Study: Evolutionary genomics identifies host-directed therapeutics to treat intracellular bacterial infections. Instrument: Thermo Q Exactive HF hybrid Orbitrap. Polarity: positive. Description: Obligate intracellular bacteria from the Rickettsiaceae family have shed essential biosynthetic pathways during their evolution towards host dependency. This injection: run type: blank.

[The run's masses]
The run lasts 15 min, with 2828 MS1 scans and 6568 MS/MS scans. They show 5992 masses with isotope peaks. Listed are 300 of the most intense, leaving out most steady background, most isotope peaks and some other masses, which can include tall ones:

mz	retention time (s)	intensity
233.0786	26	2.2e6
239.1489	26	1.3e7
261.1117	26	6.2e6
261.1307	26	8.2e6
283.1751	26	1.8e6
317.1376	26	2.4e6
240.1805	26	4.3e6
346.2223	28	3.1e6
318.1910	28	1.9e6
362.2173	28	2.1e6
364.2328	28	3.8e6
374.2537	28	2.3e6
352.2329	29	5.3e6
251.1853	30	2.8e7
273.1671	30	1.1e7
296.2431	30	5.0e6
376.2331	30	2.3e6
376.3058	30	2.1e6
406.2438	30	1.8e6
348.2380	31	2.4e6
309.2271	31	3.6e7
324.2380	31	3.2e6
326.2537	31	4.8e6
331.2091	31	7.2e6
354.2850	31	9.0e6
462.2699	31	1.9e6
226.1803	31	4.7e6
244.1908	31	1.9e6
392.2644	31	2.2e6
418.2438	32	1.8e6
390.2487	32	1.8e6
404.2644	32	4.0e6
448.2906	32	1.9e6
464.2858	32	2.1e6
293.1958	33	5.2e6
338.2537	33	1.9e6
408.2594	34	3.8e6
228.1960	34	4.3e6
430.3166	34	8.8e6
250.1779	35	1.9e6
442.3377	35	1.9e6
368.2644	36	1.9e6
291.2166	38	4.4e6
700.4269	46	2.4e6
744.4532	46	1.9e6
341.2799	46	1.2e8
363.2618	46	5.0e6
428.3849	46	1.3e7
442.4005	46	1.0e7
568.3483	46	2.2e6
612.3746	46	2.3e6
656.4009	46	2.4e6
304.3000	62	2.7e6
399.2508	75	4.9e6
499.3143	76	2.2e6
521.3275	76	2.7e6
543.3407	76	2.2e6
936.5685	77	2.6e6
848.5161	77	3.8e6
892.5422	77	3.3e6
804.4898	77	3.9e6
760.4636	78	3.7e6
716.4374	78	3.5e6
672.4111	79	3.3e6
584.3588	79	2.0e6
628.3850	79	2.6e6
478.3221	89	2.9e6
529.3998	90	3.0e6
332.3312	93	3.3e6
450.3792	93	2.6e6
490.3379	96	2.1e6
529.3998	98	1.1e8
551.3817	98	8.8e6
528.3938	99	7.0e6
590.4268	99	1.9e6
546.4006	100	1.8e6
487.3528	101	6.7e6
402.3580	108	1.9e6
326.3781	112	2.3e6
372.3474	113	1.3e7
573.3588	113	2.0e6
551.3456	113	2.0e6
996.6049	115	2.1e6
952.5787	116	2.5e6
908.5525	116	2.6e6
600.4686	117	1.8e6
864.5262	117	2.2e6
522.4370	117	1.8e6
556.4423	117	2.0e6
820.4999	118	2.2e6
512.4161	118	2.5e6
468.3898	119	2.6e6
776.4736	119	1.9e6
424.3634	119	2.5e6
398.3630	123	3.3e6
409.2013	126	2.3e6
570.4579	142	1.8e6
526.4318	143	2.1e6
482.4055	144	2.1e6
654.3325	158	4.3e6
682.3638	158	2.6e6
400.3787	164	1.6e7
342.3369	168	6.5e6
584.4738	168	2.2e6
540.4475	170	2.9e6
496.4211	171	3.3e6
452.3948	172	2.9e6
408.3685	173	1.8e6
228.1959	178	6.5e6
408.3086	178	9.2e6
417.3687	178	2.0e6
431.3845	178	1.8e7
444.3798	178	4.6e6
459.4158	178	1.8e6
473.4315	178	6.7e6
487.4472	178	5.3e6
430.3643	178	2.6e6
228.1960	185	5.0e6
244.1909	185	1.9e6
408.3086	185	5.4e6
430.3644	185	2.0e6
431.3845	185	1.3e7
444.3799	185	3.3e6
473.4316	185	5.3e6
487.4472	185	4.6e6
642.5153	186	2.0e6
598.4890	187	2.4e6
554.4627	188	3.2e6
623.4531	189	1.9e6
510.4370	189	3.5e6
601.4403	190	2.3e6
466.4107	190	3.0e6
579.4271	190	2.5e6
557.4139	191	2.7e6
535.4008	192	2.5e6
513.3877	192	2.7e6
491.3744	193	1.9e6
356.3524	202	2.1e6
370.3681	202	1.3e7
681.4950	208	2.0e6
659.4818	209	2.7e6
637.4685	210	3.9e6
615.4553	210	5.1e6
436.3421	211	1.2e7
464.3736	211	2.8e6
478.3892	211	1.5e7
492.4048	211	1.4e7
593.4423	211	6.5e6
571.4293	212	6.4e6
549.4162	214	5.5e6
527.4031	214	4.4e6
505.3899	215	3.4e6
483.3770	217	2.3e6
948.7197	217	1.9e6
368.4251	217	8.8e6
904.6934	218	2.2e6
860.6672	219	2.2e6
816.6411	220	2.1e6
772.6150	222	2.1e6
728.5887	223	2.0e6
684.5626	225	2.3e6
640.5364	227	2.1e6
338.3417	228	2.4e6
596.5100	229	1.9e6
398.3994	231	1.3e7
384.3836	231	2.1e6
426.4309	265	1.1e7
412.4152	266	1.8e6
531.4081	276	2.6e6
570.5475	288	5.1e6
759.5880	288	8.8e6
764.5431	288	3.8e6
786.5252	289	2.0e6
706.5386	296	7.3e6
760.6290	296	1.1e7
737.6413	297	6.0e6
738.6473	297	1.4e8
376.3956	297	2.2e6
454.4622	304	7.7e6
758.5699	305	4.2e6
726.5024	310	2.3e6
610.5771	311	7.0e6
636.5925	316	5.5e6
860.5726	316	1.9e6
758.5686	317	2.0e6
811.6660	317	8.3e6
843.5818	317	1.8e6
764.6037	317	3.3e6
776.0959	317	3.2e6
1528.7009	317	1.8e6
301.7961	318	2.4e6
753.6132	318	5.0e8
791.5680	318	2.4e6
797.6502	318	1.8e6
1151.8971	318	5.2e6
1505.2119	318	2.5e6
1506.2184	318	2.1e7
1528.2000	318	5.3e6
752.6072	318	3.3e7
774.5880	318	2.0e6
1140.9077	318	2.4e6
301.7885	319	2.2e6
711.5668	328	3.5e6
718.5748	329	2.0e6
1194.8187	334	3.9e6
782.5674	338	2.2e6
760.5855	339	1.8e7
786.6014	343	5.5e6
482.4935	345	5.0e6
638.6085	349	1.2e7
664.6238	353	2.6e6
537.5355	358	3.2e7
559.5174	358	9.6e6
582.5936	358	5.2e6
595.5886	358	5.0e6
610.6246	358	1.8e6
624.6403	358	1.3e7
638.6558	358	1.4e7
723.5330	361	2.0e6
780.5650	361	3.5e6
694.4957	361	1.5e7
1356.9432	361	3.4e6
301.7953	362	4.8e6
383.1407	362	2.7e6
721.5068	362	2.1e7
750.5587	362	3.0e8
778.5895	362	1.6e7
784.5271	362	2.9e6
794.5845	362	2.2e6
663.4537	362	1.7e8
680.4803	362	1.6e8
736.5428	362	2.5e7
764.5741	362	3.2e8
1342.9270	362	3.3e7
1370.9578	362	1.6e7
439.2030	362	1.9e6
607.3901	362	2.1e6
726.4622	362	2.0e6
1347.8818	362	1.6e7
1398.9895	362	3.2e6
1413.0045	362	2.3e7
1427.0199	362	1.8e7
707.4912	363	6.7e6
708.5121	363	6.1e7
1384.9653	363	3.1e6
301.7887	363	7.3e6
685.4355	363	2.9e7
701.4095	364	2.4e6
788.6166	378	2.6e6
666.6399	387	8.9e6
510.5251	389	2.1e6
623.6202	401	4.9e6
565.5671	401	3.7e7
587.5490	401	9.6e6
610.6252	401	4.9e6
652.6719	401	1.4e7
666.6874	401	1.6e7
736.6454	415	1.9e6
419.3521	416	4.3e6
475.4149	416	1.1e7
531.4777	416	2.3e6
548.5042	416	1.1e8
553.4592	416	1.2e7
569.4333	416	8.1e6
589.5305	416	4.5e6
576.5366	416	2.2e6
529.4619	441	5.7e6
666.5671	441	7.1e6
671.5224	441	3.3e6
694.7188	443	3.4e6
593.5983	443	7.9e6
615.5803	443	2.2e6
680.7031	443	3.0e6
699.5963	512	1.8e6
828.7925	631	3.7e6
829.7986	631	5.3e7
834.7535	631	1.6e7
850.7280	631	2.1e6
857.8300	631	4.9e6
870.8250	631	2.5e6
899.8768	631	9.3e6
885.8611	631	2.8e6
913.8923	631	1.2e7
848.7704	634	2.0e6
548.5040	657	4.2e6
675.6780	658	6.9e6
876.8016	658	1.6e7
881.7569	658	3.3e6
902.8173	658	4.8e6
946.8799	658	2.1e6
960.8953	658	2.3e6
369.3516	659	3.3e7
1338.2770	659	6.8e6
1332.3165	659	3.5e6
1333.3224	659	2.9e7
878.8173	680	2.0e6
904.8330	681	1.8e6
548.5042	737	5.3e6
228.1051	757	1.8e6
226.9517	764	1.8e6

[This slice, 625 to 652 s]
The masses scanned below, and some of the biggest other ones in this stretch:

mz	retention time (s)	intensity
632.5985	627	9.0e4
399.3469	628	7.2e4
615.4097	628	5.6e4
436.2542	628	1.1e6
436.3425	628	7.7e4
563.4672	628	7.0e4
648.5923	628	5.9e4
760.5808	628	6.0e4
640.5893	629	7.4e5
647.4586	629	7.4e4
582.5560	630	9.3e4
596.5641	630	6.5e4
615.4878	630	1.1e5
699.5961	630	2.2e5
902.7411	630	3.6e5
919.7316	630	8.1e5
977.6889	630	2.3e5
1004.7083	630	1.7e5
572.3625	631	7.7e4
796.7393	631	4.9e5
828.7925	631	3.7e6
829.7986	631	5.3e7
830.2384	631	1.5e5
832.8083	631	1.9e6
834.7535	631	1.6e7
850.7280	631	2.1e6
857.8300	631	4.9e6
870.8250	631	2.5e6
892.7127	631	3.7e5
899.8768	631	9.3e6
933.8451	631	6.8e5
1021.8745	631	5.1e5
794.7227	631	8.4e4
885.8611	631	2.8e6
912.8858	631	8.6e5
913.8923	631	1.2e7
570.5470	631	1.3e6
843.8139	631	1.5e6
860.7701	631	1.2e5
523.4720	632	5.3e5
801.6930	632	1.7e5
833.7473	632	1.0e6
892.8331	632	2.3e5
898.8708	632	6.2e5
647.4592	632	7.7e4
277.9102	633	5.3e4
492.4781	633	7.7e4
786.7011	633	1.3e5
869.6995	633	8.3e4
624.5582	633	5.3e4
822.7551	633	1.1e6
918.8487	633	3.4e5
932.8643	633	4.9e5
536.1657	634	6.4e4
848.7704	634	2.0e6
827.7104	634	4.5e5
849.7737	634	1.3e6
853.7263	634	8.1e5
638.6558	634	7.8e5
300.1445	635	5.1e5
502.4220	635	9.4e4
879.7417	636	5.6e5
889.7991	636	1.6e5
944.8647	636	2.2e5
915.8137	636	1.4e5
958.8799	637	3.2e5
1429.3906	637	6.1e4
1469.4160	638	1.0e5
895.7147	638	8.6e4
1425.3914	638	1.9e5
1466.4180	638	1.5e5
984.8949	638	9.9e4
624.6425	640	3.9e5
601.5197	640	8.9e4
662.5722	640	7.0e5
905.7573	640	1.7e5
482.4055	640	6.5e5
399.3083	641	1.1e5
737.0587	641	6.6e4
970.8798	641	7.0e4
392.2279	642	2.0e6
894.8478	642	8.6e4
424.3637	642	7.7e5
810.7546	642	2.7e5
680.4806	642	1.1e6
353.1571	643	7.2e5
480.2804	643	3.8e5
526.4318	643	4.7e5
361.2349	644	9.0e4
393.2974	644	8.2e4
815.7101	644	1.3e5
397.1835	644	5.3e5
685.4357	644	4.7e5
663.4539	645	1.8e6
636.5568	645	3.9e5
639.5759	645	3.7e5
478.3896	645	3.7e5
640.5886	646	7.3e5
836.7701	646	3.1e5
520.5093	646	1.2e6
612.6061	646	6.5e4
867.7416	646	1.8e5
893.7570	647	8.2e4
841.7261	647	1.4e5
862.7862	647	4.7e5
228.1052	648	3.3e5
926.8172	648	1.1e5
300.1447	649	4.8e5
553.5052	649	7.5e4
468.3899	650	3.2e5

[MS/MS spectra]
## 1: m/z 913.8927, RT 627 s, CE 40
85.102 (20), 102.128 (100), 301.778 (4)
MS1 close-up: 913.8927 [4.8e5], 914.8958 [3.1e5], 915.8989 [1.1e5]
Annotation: Fragments with one fitting formula: 102.128 C6H16N+, 85.102 C6H13+.

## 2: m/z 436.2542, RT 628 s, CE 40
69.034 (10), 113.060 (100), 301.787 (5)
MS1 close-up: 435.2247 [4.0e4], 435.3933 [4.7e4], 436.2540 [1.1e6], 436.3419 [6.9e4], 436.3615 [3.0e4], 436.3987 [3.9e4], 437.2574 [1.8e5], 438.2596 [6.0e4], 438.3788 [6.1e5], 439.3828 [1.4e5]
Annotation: Tentatively C=C(C)C(=O)OCCOCCOCCOCCOCCOCCOC(=O)C(=C)C or a related isomer (C20H34O9, [M+NH4]+). Estimated probability 0.51.
Chance of each structure for C20H34O9 [M+NH4]+: C=C(C)C(=O)OCCOCCOCCOCCOCCOCCOC(=O)C(=C)C 0.28; not listed 0.72
Peak formulas, by exact mass: 69.034 C4H5O+; 113.060 C6H9O2+

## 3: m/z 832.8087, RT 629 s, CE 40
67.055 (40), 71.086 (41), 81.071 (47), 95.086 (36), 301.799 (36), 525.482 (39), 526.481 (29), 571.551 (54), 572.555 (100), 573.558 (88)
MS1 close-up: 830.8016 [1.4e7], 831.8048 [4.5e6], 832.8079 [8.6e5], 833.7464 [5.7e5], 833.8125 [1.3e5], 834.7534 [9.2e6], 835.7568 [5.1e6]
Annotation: Fragments with one fitting formula: 95.086 C7H11+, 81.071 C6H9+, 71.086 C5H11+, 67.055 C5H7+.

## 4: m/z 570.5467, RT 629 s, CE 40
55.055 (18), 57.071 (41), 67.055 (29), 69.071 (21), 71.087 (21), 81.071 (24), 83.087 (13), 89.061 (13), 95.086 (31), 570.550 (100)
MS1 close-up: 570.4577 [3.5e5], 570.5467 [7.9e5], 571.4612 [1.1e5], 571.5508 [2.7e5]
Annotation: Tentative composition C35H72NO4+. This spectrum alone may not be enough to confirm it. Estimated probability 0.77.
Peak formulas, by exact mass: 55.055 C4H7+; 57.071 C4H9+; 67.055 C5H7+; 69.071 C5H9+; 71.087 C5H11+; 81.071 C6H9+; 83.087 C6H11+; 95.086 C7H11+; 570.550 precursor

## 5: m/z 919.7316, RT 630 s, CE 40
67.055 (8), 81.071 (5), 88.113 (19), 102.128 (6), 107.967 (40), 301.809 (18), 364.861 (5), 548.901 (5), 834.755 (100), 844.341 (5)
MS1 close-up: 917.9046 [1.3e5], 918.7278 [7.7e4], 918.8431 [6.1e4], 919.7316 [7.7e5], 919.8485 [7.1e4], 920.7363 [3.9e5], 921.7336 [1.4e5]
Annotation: Fragments with one fitting formula: 102.128 C6H16N+, 88.113 C5H14N+, 81.071 C6H9+, 67.055 C5H7+.

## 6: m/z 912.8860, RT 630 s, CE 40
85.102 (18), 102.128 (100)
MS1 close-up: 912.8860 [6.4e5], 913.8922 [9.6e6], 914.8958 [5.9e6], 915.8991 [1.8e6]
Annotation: Fragments with one fitting formula: 102.128 C6H16N+, 85.102 C6H13+.

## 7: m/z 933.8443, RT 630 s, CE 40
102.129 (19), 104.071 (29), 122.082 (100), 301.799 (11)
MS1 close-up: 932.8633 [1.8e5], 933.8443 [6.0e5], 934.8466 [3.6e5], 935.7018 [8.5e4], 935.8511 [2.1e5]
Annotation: Fragments with one fitting formula: 122.082 C4H12NO3+, 104.071 C4H10NO2+, 102.129 C6H16N+.

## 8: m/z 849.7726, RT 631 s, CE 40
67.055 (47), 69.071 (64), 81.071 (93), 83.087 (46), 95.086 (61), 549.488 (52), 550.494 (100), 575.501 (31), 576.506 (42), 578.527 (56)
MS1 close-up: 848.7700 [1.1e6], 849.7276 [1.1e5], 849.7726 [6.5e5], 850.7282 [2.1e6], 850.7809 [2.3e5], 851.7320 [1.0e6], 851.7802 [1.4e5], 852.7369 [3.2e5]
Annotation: Ion formula C53H102NO6+; adduct and structure open. The selected precursor is its M+1 isotope peak. Estimated probability 0.98.

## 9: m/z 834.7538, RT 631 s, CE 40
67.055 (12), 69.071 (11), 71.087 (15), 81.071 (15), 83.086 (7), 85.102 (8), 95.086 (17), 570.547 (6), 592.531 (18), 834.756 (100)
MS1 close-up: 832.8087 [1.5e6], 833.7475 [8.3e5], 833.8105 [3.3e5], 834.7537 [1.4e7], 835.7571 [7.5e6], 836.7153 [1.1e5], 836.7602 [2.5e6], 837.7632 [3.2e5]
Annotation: Tentative composition C52H100NO6+. Estimated probability 0.82.
Peak formulas, by exact mass: 67.055 C5H7+; 69.071 C5H9+; 71.087 C5H11+; 81.071 C6H9+; 83.086 C6H11+; 85.102 C6H13+; 95.086 C7H11+; 834.756 precursor

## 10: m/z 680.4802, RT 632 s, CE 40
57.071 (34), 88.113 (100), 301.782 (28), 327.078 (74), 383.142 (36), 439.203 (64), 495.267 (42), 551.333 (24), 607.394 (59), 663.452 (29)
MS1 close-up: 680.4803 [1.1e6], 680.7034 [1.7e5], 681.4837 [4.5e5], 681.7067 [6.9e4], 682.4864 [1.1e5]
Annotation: Ion formula C42H67NO4P+; adduct and structure open. Another ion of the same compound would help confirm this.

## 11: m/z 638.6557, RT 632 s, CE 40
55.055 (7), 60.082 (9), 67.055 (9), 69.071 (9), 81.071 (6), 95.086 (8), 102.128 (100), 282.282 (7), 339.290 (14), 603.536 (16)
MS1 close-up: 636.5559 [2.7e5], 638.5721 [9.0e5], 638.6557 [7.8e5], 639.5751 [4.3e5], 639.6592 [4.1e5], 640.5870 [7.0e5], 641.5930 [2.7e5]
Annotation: Fragments with one fitting formula: 102.128 C6H16N+, 95.086 C7H11+, 81.071 C6H9+, 69.071 C5H9+. Tentative formulas, best first: C40H84N3O2+, score 0.30. The spectrum may be mixed.

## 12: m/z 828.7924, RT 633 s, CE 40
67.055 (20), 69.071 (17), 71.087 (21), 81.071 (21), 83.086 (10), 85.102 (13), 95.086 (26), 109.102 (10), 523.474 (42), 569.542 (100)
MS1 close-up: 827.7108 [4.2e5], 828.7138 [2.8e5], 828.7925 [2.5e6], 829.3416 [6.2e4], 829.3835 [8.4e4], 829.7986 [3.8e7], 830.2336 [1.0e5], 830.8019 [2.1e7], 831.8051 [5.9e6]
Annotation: Fragments with one fitting formula: 109.102 C8H13+, 95.086 C7H11+, 85.102 C6H13+, 83.086 C6H11+, 81.071 C6H9+, 69.071 C5H9+, 67.055 C5H7+.

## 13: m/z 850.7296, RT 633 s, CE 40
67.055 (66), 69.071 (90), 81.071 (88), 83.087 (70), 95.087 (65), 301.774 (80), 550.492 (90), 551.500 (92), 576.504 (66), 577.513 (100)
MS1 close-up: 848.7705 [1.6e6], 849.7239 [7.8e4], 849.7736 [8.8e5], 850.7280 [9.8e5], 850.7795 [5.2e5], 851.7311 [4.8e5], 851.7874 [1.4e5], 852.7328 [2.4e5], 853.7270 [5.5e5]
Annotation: Fragments with one fitting formula: 95.087 C7H11+, 83.087 C6H11+, 81.071 C6H9+.

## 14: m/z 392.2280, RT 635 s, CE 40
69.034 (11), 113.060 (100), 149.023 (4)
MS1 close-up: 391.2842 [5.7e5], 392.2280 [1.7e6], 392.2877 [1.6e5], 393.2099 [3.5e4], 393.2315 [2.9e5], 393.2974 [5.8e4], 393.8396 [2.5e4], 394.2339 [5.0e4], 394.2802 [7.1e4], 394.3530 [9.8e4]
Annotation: [M+NH4]+ of C18H30O8; best candidate, uncertain: C=C(C)C(=O)OCCOCCOCCOCCOCCOC(=O)C(=C)C. Estimated probability 0.68.
Chance of each structure for C18H30O8 [M+NH4]+: C=C(C)C(=O)OCCOCCOCCOCCOCCOC(=O)C(=C)C 0.68; not listed 0.32
Peak formulas, by exact mass: 69.034 C4H5O+; 113.060 C6H9O2+; 149.023 C8H5O3+

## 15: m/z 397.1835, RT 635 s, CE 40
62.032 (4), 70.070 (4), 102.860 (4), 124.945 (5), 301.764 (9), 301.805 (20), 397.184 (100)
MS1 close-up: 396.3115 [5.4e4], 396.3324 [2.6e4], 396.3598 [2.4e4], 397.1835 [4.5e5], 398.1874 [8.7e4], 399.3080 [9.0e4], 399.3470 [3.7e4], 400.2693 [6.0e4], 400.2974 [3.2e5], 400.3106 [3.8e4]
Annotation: Ion formula C18H30NaO8+; adduct and structure open. Another ion of the same compound would help confirm this.

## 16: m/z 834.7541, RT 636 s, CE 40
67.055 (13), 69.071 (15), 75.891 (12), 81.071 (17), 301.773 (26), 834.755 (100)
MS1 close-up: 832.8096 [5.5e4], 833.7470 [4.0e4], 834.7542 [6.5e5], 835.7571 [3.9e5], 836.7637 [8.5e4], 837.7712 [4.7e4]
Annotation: Tentative composition C52H100NO6+. Estimated probability 0.74.
Chance of each structure for C52H99NO6 [M+H]+: CCCCCCCC=CCCCCCCCCC(=O)OC(C)CC(C)(CCN(CC(C)O)CC(C)OC(=O)CCCCCCCC=CCCCCCCCC)CC(C)O 0.15; not listed 0.85
Peak formulas, by exact mass: 67.055 C5H7+; 69.071 C5H9+; 81.071 C6H9+; 834.755 precursor

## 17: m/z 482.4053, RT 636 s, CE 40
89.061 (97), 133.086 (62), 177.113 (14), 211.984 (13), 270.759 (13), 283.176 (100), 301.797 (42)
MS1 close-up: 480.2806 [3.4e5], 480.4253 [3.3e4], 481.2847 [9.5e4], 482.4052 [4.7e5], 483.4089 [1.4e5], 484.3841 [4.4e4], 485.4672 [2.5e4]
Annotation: Likely formula C25H52O7 ([M+NH4]+, ion C25H56NO7+). Estimated probability 0.91.
Chance of each structure for C25H52O7 [M+NH4]+: CCCCCCCCCCCCCOCCOCCOCCOCCOCCOCCO 0.28; CCCCCCCCCCCC(C)OCCOCCOCCOCCOCCOCCO (in silico) 0.06; not listed 0.66

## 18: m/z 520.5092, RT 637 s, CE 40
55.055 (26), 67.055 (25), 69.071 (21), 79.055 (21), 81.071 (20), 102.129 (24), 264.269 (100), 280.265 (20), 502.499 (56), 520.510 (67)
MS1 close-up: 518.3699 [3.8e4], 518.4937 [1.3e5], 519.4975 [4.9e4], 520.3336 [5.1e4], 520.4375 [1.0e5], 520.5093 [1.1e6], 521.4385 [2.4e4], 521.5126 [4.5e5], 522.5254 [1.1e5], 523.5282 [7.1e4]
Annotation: Ion formula C34H66NO2+; adduct and structure open. Estimated probability 0.99.
Peak formulas, by exact mass: 55.055 C4H7+; 67.055 C5H7+; 69.071 C5H9+; 79.055 C6H7+; 81.071 C6H9+; 102.129 C6H16N+; 280.265 C18H34NO+; 520.510 precursor

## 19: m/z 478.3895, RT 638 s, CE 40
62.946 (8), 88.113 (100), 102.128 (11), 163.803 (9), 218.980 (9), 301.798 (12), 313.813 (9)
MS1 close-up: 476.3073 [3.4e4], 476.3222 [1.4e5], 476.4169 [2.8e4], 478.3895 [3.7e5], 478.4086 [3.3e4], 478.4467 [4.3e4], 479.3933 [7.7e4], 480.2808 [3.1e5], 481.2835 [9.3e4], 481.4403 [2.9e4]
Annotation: Tentative composition C29H52NO4+. Estimated probability 0.73.
Peak formulas, by exact mass: 88.113 C5H14N+; 102.128 C6H16N+

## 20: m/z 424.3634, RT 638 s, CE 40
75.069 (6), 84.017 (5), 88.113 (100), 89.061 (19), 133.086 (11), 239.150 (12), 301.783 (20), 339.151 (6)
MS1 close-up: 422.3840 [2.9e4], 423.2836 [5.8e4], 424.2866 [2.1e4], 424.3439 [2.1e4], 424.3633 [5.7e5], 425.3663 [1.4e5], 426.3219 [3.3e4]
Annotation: Tentative composition C22H50NO6+. Estimated probability 0.87. Class: Organooxygen compounds.
Peak formulas, by exact mass: 239.150 C10H23O6+

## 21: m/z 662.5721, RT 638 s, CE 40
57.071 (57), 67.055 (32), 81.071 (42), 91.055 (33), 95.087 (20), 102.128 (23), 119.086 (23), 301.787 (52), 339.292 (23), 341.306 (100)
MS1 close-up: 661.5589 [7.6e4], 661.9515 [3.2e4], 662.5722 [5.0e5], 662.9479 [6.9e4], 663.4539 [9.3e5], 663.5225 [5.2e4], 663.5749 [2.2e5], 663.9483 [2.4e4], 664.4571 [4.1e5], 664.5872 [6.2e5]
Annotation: Ion formula C41H76NO5+; adduct and structure open. Estimated probability 0.99.
Peak formulas, by exact mass: 57.071 C4H9+; 67.055 C5H7+; 81.071 C6H9+; 91.055 C7H7+; 95.087 C7H11+; 119.086 C9H11+; 339.292 C21H39O3+

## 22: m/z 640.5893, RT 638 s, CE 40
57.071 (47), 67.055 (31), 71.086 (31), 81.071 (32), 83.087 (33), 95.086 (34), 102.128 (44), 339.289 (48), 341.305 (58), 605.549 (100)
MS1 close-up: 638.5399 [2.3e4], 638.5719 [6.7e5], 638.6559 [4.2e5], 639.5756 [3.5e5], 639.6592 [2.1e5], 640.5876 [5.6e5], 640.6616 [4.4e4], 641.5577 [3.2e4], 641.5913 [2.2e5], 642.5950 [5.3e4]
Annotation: Tentative composition C39H78NO5+. Estimated probability 0.53.
Peak formulas, by exact mass: 57.071 C4H9+; 67.055 C5H7+; 71.086 C5H11+; 81.071 C6H9+; 83.087 C6H11+; 95.086 C7H11+

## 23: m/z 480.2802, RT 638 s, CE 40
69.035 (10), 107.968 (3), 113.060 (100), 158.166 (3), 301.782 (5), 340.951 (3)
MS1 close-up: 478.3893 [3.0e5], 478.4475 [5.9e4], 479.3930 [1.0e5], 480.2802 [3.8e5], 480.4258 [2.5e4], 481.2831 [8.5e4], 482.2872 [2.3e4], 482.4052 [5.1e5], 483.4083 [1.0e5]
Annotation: [M+NH4]+ of C22H38O10; best candidate, uncertain: C=C(C)C(=O)OCCOCCOCCOCCOCCOCCOCCOC(=O)C(=C)C. Estimated probability 0.55. Class: Carboxylic acids and derivatives.
Chance of each structure for C22H38O10 [M+NH4]+: C=C(C)C(=O)OCCOCCOCCOCCOCCOCCOCCOC(=O)C(=C)C 0.55; not listed 0.45
Peak formulas, by exact mass: 69.035 C4H5O+; 113.060 C6H9O2+

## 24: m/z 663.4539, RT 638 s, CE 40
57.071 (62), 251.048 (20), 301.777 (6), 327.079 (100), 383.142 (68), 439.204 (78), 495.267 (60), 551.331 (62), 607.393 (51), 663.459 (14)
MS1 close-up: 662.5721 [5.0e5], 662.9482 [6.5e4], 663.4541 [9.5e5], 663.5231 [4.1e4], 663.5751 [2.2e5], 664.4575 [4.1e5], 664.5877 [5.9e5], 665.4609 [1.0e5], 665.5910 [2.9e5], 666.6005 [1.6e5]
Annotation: Not annotated.

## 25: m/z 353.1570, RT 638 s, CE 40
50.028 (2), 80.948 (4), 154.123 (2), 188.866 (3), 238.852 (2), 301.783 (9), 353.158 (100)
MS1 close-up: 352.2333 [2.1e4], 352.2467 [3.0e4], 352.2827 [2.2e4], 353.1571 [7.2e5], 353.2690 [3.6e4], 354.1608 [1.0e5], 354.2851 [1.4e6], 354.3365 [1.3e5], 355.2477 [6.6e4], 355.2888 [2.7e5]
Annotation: Ion formula C16H26NaO7+; adduct and structure open. Another ion of the same compound would help confirm this.

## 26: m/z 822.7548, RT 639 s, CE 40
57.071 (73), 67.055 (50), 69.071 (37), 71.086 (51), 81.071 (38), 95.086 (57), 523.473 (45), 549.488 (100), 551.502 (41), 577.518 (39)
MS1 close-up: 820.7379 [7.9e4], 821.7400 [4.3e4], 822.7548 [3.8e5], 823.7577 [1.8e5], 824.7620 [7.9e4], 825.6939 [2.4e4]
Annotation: Ion formula C51H100NO6+; adduct and structure open. Estimated probability 1.00.
Peak formulas, by exact mass: 57.071 C4H9+; 67.055 C5H7+; 69.071 C5H9+; 71.086 C5H11+; 81.071 C6H9+; 95.086 C7H11+

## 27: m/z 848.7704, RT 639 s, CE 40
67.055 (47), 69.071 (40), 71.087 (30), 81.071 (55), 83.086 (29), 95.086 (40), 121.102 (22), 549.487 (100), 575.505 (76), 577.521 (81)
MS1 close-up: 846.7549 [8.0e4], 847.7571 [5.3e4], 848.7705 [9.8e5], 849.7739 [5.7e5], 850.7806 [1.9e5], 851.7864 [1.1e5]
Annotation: Ion formula C53H102NO6+; adduct and structure open. Estimated probability 1.00.
Peak formulas, by exact mass: 67.055 C5H7+; 69.071 C5H9+; 71.087 C5H11+; 81.071 C6H9+; 83.086 C6H11+; 95.086 C7H11+; 121.102 C9H13+

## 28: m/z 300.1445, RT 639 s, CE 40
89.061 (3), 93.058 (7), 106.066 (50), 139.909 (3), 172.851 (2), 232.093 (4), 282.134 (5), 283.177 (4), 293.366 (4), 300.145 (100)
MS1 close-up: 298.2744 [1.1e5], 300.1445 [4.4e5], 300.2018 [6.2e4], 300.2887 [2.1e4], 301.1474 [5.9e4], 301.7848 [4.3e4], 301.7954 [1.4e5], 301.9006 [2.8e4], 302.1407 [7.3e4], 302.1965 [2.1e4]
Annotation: Tentative formulas, best first: C14H22NO6+, score 0.78. If right, neutral C14H21NO6, [M+H]+. Assuming C14H22NO6+: peaks explained: 106.066 C7H8N+, 89.061 C4H9O2+.

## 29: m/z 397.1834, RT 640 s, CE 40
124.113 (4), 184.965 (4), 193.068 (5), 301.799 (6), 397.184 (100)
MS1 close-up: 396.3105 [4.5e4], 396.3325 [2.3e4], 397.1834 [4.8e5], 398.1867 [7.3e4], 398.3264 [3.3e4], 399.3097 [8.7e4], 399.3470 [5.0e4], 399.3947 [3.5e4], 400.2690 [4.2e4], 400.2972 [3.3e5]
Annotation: Ion formula C18H30NaO8+; adduct and structure open. Another ion of the same compound would help confirm this.

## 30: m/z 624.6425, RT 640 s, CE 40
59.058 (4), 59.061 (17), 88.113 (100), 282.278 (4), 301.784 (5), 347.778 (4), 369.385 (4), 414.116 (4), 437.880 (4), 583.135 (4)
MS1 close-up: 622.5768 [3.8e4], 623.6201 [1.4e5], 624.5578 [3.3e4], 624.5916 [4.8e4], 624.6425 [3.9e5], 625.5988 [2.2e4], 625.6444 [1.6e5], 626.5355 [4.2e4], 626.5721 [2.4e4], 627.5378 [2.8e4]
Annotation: Fragments with one fitting formula: 88.113 C5H14N+. Tentative formulas, best first: C44H82N+, score 0.20.

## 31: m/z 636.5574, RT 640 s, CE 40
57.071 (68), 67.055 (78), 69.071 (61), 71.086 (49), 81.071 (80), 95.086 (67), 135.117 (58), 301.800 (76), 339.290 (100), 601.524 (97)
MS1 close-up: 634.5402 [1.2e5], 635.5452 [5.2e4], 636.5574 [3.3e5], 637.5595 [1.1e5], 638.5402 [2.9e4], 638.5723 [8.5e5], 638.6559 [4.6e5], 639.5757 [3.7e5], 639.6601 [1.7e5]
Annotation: Tentative composition C39H74NO5+. Estimated probability 0.80.
Peak formulas, by exact mass: 57.071 C4H9+; 67.055 C5H7+; 69.071 C5H9+; 71.086 C5H11+; 81.071 C6H9+; 95.086 C7H11+; 135.117 C10H15+; 601.524 C39H69O4+

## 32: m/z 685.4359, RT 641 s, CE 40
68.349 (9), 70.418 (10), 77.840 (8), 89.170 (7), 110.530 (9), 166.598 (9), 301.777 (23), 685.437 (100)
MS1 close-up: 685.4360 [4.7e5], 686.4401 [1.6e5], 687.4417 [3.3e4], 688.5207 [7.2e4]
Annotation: Ion formula C42H63NaO4P+; adduct and structure open. Another ion of the same compound would help confirm this.

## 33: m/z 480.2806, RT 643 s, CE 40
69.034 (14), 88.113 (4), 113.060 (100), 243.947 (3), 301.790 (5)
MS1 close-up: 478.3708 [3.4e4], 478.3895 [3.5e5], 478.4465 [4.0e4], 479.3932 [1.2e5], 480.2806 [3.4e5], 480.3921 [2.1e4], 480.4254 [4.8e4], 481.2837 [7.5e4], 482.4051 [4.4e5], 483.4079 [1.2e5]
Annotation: [M+NH4]+ of C22H38O10; best candidate, uncertain: C=C(C)C(=O)OCCOCCOCCOCCOCCOCCOCCOC(=O)C(=C)C. Estimated probability 0.55. Class: Carboxylic acids and derivatives.
Chance of each structure for C22H38O10 [M+NH4]+: C=C(C)C(=O)OCCOCCOCCOCCOCCOCCOCCOC(=O)C(=C)C 0.55; not listed 0.45
Peak formulas, by exact mass: 69.034 C4H5O+; 113.060 C6H9O2+

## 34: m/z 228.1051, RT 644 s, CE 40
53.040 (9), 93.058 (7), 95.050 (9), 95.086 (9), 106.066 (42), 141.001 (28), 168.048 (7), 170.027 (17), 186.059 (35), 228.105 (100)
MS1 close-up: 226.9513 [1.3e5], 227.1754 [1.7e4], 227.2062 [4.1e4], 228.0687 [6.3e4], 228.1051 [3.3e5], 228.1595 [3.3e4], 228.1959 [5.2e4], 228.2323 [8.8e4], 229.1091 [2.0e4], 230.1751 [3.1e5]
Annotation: Reads as metal adduct ion. Estimated probability 0.63.

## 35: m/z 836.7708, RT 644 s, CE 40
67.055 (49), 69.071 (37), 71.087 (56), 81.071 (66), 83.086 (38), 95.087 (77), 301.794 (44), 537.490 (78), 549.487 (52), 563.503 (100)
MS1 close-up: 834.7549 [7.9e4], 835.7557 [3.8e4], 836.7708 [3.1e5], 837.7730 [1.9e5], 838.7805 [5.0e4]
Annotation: Ion formula C52H102NO6+; adduct and structure open. Estimated probability 1.00.
Peak formulas, by exact mass: 67.055 C5H7+; 69.071 C5H9+; 71.087 C5H11+; 81.071 C6H9+; 83.086 C6H11+; 95.087 C7H11+; 537.490 C34H65O4+

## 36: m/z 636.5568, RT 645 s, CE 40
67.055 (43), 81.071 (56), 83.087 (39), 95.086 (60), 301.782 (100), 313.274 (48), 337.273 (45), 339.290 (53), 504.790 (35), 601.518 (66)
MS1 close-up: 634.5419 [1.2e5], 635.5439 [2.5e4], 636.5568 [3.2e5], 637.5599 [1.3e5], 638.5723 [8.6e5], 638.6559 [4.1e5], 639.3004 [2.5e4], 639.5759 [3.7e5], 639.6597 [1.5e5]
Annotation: Ion formula C39H74NO5+; adduct and structure open.

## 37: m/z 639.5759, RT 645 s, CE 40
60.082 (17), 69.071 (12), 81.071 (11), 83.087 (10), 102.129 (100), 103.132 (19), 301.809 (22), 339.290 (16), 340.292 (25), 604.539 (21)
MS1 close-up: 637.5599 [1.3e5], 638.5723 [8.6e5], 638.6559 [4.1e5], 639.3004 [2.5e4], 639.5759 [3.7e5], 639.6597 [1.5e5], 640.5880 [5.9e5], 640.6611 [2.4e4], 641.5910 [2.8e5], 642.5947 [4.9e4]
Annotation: Ion formula C39H76NO5+; adduct and structure open. Estimated probability 0.98. Class: Glycerolipids. The selected precursor is its M+1 isotope peak.

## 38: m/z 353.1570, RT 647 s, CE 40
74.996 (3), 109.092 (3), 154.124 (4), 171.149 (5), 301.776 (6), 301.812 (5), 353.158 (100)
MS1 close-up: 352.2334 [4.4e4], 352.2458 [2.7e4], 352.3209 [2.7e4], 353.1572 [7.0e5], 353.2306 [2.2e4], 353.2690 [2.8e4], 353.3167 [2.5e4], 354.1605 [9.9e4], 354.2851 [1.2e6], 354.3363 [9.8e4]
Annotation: Ion formula C16H26NaO7+; adduct and structure open. Another ion of the same compound would help confirm this.

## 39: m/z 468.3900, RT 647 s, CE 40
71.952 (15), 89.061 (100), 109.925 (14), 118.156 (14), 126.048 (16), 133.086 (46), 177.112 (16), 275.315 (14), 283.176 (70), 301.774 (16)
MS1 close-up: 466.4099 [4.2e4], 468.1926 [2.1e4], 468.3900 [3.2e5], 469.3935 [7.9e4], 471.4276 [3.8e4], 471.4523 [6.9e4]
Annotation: Likely formula C24H50O7 ([M+NH4]+, ion C24H54NO7+). Estimated probability 0.74.
Chance of each structure for C24H50O7 [M+NH4]+: Hexaethylene glycol monododecyl ether, CCCCCCCCCCCCOCCOCCOCCOCCOCCOCCO 0.14; CCCCCCCCCCC(C)OCCOCCOCCOCCOCCOCCO (in silico) 0.10; CC(C)CC(C)CC(CC(C)C)OCCOCCOCCOCCOCCOCCO 0.05; not listed 0.71
Peak formulas, by exact mass: 283.176 C12H27O7+

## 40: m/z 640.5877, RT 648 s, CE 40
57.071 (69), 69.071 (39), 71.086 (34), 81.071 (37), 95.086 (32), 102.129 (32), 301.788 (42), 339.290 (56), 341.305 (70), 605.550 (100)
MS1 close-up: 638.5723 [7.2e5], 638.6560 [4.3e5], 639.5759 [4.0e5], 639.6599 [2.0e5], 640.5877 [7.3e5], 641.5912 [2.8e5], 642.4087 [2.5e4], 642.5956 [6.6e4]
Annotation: Tentative composition C39H78NO5+. Estimated probability 0.84. Class: Glycerolipids.
Peak formulas, by exact mass: 57.071 C4H9+; 69.071 C5H9+; 71.086 C5H11+; 81.071 C6H9+; 95.086 C7H11+; 339.290 C21H39O3+

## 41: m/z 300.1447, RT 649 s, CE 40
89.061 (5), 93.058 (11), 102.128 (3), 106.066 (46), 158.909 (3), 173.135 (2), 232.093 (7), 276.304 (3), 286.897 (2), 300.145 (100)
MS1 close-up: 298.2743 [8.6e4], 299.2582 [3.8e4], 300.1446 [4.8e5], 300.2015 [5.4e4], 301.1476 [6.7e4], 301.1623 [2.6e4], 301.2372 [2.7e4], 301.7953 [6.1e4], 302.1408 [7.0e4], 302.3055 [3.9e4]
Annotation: Fragments with one fitting formula: 106.066 C7H8N+. Tentative formulas, best first: C14H22NO6+, score 0.38.

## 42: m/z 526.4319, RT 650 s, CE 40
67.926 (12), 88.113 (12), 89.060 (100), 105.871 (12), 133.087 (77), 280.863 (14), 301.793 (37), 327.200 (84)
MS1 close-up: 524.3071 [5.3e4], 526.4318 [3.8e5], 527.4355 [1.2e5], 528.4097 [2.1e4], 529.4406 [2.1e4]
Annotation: Likely formula C27H56O8 ([M+NH4]+, ion C27H60NO8+). This scan alone may not settle the call. Estimated probability 0.92.
Chance of each structure for C27H56O8 [M+NH4]+: CCCCCCCCCCCCCOCCOCCOCCOCCOCCOCCOCCO 0.17; CCCCCCCCCCCC(C)OCCOCCOCCOCCOCCOCCOCCO (in silico) 0.09; not listed 0.74

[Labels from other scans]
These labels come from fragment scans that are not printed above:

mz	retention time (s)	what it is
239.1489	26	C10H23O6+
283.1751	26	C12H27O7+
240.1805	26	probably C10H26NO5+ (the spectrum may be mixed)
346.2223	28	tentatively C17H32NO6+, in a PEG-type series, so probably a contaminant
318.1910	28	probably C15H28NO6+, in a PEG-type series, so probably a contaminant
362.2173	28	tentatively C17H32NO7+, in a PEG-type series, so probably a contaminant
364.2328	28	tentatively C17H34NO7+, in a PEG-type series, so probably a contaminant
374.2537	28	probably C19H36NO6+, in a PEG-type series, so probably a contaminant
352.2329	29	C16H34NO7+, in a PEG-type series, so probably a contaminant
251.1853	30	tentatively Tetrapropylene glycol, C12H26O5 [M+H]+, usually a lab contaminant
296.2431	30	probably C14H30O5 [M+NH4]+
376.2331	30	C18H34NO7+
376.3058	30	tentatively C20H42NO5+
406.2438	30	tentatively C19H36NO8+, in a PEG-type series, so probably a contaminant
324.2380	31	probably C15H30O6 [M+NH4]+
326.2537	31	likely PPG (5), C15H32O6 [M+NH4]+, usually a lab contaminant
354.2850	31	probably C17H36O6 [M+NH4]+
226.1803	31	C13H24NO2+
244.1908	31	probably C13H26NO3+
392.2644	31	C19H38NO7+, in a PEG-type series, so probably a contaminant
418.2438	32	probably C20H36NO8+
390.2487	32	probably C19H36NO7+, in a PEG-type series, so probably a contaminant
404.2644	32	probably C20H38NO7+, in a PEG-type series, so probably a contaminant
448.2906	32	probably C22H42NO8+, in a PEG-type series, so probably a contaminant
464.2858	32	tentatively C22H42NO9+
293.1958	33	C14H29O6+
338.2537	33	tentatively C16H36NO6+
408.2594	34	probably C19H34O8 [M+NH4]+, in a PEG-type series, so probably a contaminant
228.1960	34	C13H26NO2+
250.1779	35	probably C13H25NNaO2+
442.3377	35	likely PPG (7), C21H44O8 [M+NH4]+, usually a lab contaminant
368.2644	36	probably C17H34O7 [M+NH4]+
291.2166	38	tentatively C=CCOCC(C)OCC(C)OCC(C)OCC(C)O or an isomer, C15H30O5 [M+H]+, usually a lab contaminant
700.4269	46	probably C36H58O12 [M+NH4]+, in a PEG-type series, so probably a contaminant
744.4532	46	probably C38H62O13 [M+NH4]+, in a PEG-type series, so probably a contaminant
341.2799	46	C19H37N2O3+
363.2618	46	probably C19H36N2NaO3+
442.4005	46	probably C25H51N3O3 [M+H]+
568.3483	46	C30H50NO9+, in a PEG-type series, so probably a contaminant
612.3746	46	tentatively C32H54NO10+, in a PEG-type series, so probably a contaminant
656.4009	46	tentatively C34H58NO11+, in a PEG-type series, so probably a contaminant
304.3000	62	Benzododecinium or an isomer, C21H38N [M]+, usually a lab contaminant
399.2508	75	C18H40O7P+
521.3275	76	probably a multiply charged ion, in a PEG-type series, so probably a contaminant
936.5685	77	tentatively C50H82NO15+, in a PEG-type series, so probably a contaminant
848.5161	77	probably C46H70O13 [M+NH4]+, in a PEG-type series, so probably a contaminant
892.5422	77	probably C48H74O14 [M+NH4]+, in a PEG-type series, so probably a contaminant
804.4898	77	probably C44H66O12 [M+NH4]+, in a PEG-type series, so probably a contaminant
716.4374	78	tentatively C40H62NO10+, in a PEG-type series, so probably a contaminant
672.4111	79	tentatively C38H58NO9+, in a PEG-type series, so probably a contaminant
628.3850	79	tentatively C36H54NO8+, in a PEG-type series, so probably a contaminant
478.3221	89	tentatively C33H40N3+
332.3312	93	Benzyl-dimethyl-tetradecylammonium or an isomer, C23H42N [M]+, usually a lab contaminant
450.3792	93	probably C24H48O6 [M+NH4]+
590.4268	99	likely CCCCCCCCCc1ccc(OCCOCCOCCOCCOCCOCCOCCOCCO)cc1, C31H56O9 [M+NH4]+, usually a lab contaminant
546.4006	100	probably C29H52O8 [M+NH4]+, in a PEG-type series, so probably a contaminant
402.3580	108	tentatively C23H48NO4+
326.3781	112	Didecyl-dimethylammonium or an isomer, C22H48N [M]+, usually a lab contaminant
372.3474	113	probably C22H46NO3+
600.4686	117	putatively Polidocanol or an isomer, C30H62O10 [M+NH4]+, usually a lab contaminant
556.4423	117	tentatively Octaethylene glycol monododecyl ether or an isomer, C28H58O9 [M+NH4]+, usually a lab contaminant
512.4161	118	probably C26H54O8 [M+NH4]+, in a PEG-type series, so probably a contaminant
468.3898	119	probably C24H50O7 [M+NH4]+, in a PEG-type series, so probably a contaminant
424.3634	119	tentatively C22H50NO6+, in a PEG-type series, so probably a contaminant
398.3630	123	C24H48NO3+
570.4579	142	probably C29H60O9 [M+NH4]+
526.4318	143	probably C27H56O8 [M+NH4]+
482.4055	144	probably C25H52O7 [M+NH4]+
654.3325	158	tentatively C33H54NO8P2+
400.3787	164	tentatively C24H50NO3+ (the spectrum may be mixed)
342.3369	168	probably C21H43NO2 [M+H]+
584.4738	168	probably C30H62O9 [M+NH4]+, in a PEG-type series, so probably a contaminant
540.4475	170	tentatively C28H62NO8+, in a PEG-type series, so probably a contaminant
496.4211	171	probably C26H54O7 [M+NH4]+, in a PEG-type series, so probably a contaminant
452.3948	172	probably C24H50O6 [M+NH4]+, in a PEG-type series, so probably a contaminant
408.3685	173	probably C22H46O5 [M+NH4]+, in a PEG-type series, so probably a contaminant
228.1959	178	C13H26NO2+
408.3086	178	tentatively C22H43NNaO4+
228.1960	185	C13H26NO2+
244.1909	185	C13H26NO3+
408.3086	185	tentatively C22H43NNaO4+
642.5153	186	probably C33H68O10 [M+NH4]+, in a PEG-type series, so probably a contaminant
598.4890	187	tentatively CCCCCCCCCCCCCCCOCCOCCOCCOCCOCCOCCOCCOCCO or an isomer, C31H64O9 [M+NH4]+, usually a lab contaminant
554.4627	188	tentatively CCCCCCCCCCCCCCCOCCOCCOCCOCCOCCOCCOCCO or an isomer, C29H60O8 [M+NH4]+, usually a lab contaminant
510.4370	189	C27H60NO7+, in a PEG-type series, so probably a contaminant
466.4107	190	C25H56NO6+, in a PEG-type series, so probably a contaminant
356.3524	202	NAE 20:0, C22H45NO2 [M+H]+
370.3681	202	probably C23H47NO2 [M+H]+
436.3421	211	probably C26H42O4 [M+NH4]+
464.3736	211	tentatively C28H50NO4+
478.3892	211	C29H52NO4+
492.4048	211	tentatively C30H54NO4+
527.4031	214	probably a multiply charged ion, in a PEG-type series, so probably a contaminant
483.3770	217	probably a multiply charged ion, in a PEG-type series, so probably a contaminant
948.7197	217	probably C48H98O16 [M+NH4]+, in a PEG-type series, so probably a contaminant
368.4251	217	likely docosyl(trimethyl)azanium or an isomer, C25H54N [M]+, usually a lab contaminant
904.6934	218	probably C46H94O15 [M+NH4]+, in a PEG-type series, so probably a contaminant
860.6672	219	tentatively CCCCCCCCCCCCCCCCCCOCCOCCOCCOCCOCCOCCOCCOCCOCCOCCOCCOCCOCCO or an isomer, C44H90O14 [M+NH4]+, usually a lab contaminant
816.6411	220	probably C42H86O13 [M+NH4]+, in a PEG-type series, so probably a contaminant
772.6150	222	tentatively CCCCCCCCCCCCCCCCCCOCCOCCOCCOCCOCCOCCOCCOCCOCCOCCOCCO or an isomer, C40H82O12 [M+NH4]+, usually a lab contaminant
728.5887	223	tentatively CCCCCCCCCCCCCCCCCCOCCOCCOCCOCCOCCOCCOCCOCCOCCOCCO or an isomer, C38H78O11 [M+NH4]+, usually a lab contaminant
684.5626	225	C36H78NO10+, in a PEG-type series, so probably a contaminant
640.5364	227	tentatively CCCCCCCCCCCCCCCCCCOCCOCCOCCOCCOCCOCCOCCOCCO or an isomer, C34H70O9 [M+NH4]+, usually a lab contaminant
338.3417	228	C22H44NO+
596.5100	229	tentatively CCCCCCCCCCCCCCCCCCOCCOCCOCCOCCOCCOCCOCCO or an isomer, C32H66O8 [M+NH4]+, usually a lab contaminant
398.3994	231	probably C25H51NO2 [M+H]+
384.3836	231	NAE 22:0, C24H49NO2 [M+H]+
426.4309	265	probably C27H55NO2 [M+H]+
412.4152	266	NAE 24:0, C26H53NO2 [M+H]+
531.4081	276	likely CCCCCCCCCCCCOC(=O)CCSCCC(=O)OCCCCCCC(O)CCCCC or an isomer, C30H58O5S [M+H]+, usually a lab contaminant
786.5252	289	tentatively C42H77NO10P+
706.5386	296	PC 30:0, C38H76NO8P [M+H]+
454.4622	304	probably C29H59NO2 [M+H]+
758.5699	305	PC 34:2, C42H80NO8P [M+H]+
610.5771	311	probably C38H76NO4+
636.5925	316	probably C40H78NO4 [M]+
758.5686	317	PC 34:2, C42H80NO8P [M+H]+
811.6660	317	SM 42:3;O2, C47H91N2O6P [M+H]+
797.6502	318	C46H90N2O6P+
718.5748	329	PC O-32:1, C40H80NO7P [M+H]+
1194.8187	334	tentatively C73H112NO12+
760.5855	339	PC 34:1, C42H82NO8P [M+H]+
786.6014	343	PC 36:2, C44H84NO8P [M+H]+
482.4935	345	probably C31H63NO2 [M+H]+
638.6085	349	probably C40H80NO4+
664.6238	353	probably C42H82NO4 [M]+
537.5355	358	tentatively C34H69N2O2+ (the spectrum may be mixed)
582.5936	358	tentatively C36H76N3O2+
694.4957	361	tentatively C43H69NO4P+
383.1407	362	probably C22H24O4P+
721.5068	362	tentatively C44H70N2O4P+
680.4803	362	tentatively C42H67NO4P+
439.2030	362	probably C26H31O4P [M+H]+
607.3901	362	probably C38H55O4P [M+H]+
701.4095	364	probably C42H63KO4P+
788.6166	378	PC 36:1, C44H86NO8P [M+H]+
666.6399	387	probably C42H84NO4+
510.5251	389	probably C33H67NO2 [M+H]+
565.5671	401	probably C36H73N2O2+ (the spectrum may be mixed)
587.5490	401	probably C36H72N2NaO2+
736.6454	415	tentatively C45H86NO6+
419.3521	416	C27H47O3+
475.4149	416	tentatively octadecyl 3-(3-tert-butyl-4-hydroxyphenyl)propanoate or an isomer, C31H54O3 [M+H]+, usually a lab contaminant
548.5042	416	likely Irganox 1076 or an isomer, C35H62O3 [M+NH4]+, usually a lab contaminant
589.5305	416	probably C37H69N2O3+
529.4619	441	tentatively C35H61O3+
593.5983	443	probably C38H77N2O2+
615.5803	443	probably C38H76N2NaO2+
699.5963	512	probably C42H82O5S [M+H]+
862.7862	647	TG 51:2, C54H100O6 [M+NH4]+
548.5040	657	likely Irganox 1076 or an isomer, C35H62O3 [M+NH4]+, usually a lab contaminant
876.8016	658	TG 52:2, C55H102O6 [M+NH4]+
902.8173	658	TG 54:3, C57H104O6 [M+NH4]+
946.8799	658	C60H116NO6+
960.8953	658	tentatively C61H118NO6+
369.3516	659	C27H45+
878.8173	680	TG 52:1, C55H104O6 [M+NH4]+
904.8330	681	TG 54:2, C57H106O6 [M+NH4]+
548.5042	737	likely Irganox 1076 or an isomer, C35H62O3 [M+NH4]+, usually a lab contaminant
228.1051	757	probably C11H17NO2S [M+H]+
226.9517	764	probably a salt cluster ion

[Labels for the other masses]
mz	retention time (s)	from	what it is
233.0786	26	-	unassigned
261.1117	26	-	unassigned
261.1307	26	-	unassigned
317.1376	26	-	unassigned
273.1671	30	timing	probably [M+Na]+ of the molecule that gives 251.1853 (tentatively Tetrapropylene glycol), usually a lab contaminant
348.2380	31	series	likely an ethoxylated polymer, in a series with steps of C2H4O
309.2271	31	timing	probably [M+H]+ of the molecule that gives 326.2537 (likely PPG (5)), usually a lab contaminant
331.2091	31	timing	probably [M+Na]+ of the molecule that gives 326.2537 (likely PPG (5)), usually a lab contaminant
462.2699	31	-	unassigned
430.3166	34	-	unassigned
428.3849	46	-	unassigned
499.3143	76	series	likely an ethoxylated polymer, in a series with steps of C2H4O
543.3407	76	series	likely an ethoxylated polymer, in a series with steps of C2H4O
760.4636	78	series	likely an ethoxylated polymer, in a series with steps of C2H4O
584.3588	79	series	likely an ethoxylated polymer, in a series with steps of C2H4O
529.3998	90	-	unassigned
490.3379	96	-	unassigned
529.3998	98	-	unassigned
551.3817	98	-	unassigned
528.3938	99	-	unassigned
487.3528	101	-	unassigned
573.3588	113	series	likely an ethoxylated polymer, in a series with steps of C2H4O
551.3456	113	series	likely an ethoxylated polymer, in a series with steps of C2H4O
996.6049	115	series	likely an ethoxylated polymer, in a series with steps of C2H4O
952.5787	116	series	likely an ethoxylated polymer, in a series with steps of C2H4O
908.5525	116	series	likely an ethoxylated polymer, in a series with steps of C2H4O
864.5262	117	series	likely an ethoxylated polymer, in a series with steps of C2H4O
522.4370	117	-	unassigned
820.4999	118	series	likely an ethoxylated polymer, in a series with steps of C2H4O
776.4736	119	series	likely an ethoxylated polymer, in a series with steps of C2H4O
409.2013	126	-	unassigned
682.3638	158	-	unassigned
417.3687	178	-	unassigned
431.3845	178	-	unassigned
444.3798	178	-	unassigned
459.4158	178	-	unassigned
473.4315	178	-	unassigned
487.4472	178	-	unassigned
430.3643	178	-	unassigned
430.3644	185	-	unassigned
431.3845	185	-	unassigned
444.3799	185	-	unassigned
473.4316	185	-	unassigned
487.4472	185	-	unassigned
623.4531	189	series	likely an ethoxylated polymer, in a series with steps of C2H4O
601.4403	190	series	likely an ethoxylated polymer, in a series with steps of C2H4O
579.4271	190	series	likely an ethoxylated polymer, in a series with steps of C2H4O
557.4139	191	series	likely an ethoxylated polymer, in a series with steps of C2H4O
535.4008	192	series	likely an ethoxylated polymer, in a series with steps of C2H4O
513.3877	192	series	likely an ethoxylated polymer, in a series with steps of C2H4O
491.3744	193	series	likely an ethoxylated polymer, in a series with steps of C2H4O
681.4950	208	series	likely an ethoxylated polymer, in a series with steps of C2H4O
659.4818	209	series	likely an ethoxylated polymer, in a series with steps of C2H4O
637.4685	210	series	likely an ethoxylated polymer, in a series with steps of C2H4O
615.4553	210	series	likely an ethoxylated polymer, in a series with steps of C2H4O
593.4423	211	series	likely an ethoxylated polymer, in a series with steps of C2H4O
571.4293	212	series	likely an ethoxylated polymer, in a series with steps of C2H4O
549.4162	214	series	likely an ethoxylated polymer, in a series with steps of C2H4O
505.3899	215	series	likely an ethoxylated polymer, in a series with steps of C2H4O
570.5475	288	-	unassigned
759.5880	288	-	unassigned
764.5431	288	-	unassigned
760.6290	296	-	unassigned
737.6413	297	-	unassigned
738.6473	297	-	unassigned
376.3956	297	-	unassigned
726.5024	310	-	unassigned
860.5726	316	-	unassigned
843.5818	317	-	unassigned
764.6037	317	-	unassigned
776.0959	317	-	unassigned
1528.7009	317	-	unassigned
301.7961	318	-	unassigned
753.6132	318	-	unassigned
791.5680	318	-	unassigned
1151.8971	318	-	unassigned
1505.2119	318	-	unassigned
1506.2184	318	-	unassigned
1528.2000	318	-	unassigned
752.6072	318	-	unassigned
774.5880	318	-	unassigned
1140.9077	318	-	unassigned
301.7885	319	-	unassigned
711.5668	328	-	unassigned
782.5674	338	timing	probably [M+Na]+ of the molecule that gives 760.5855 (PC 34:1)
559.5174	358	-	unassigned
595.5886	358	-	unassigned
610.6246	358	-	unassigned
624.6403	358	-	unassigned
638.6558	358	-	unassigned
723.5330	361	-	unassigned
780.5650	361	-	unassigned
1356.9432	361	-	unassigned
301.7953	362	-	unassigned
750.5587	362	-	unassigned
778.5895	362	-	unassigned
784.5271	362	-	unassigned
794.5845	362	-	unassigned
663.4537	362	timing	probably [M+H]+ of the molecule that gives 680.4803 (tentatively C42H63O4P)
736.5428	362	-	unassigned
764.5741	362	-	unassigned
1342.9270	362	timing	probably [2M+NH4]+ of the molecule that gives 680.4803 (tentatively C42H63O4P)
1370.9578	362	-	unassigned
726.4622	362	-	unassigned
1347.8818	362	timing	probably [2M+Na]+ of the molecule that gives 680.4803 (tentatively C42H63O4P)
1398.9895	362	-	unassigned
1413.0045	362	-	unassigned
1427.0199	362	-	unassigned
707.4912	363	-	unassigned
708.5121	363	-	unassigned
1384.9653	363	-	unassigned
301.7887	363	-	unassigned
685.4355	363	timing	probably [M+Na]+ of the molecule that gives 680.4803 (tentatively C42H63O4P)
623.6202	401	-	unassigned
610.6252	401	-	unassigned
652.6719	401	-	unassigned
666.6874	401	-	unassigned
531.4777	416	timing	probably [M+H]+ of the molecule that gives 548.5042 (likely Irganox 1076 or an isomer), usually a lab contaminant
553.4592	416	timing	probably [M+Na]+ of the molecule that gives 548.5042 (likely Irganox 1076 or an isomer), usually a lab contaminant
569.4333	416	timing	probably [M+K]+ of the molecule that gives 548.5042 (likely Irganox 1076 or an isomer), usually a lab contaminant
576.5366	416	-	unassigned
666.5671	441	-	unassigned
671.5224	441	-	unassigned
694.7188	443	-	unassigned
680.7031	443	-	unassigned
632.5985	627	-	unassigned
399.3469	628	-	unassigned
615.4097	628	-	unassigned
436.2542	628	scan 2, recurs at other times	tentatively C=C(C)C(=O)OCCOCCOCCOCCOCCOCCOC(=O)C(=C)C or an isomer, C20H34O9 [M+NH4]+, usually a lab contaminant (perhaps background, or a peak's tail)
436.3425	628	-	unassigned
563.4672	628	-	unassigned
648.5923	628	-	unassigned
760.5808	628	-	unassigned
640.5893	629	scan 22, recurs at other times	tentatively C39H78NO5+ (perhaps background, or a peak's tail)
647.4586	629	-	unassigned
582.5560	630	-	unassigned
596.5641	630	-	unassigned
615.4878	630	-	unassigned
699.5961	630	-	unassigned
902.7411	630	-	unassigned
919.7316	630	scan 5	unassigned
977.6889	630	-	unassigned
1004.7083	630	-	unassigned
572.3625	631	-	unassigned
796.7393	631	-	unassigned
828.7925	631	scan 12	unassigned
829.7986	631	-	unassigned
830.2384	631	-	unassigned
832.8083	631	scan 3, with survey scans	probably an isotope peak of 829.7986
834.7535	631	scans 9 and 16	tentatively C52H100NO6+
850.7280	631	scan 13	unassigned
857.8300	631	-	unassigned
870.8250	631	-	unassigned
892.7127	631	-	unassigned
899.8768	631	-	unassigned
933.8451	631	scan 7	unassigned
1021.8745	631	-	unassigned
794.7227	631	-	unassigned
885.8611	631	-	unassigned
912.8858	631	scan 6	unassigned
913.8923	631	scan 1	unassigned
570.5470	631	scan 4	tentatively C35H72NO4+
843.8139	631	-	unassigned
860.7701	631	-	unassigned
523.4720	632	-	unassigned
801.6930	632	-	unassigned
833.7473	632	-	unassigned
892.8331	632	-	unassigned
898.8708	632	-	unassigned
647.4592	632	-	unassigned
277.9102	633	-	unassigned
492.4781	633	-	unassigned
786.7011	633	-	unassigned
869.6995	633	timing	probably [M+K]+ of the molecule that gives 848.7704 (C53H98O6)
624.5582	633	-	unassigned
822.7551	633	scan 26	C51H100NO6+
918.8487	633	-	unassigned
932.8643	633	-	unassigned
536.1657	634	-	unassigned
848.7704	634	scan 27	C53H102NO6+, which with 853.7263 and 869.6995 fits [M+NH4]+ of C53H98O6
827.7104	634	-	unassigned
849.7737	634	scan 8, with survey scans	probably an isotope peak of 848.7704
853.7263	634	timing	probably [M+Na]+ of the molecule that gives 848.7704 (C53H98O6)
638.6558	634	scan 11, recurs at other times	unassigned (perhaps background, or a peak's tail)
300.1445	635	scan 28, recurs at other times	unassigned (perhaps background, or a peak's tail)
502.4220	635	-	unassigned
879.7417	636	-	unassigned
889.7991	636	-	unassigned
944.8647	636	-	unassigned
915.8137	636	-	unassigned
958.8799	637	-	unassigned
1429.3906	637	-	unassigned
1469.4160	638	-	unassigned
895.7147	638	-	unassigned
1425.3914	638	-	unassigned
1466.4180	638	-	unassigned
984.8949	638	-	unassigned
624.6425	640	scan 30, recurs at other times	unassigned (perhaps background, or a peak's tail)
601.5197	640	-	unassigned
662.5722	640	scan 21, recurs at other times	C41H76NO5+ (perhaps background, or a peak's tail)
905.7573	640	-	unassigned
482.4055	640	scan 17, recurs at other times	probably C25H52O7 [M+NH4]+ (perhaps background, or a peak's tail)
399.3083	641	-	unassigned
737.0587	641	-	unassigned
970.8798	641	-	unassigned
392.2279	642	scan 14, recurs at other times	tentatively C=C(C)C(=O)OCCOCCOCCOCCOCCOC(=O)C(=C)C, C18H30O8 [M+NH4]+, usually a lab contaminant (perhaps background, or a peak's tail)
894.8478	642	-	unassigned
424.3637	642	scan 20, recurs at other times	tentatively C22H50NO6+ (perhaps background, or a peak's tail)
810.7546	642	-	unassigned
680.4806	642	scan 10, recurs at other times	probably C42H67NO4P+ (perhaps background, or a peak's tail)
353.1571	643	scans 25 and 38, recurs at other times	probably C16H26NaO7+ (perhaps background, or a peak's tail)
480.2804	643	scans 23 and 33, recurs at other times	tentatively C=C(C)C(=O)OCCOCCOCCOCCOCCOCCOCCOC(=O)C(=C)C, C22H38O10 [M+NH4]+, usually a lab contaminant (perhaps background, or a peak's tail)
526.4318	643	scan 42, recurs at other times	probably C27H56O8 [M+NH4]+ (perhaps background, or a peak's tail)
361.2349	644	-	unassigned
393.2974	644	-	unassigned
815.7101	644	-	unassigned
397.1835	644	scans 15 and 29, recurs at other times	probably C18H30NaO8+ (perhaps background, or a peak's tail)
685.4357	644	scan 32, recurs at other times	probably C42H63NaO4P+ (perhaps background, or a peak's tail)
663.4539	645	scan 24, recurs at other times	unassigned (perhaps background, or a peak's tail)
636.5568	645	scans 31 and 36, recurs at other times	tentatively C39H74NO5+ (perhaps background, or a peak's tail)
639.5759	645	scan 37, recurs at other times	perhaps an isotope peak of C39H76NO5+ (perhaps background, or a peak's tail)
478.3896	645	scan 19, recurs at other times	tentatively C29H52NO4+ (perhaps background, or a peak's tail)
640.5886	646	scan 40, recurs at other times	tentatively C39H78NO5+ (perhaps background, or a peak's tail)
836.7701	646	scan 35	C52H102NO6+
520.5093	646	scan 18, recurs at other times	C34H66NO2+ (perhaps background, or a peak's tail)
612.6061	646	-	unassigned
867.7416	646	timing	probably [M+Na]+ of the molecule that gives 862.7862 (TG 51:2)
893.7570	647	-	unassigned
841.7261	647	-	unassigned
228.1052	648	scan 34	probably a metal adduct ion
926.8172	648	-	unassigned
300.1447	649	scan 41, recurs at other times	unassigned (perhaps background, or a peak's tail)
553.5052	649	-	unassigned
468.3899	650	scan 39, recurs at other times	probably C24H50O7 [M+NH4]+ (perhaps background, or a peak's tail)
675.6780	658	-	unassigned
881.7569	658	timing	probably [M+Na]+ of the molecule that gives 876.8016 (TG 52:2)
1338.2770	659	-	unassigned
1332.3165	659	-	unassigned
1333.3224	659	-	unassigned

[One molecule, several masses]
- At 30 s, 2 masses probably come from one molecule, tentatively Tetrapropylene glycol (C12H26O5), usually a lab contaminant: 251.1853 [M+H]+ and 273.1671 [M+Na]+.
- At 31 s, 3 masses probably come from one molecule, likely PPG (5) (C15H32O6), usually a lab contaminant: 326.2537 [M+NH4]+, 309.2271 [M+H]+ and 331.2091 [M+Na]+.
- At 339 s, 2 masses probably come from one molecule, PC 34:1 (C42H82NO8P): 760.5855 [M+H]+ and 782.5674 [M+Na]+.
- At 362 s, 5 masses probably come from one molecule, C42H63O4P: 680.4803 [M+NH4]+, 663.4537 [M+H]+, 685.4355 [M+Na]+, 1347.8818 [2M+Na]+ and 1342.9270 [2M+NH4]+.
- At 416 s, 4 masses probably come from one molecule, likely Irganox 1076 or an isomer (C35H62O3), usually a lab contaminant: 548.5042 [M+NH4]+, 531.4777 [M+H]+, 553.4592 [M+Na]+ and 569.4333 [M+K]+.
- At 634 s, 3 masses probably come from one molecule, C53H98O6: 848.7704 [M+NH4]+, 853.7263 [M+Na]+ and 869.6995 [M+K]+.
- At 647 s, 2 masses probably come from one molecule, TG 51:2 (C54H100O6): 862.7862 [M+NH4]+ and 867.7416 [M+Na]+.
- At 658 s, 2 masses probably come from one molecule, TG 52:2 (C55H102O6): 876.8016 [M+NH4]+ and 881.7569 [M+Na]+.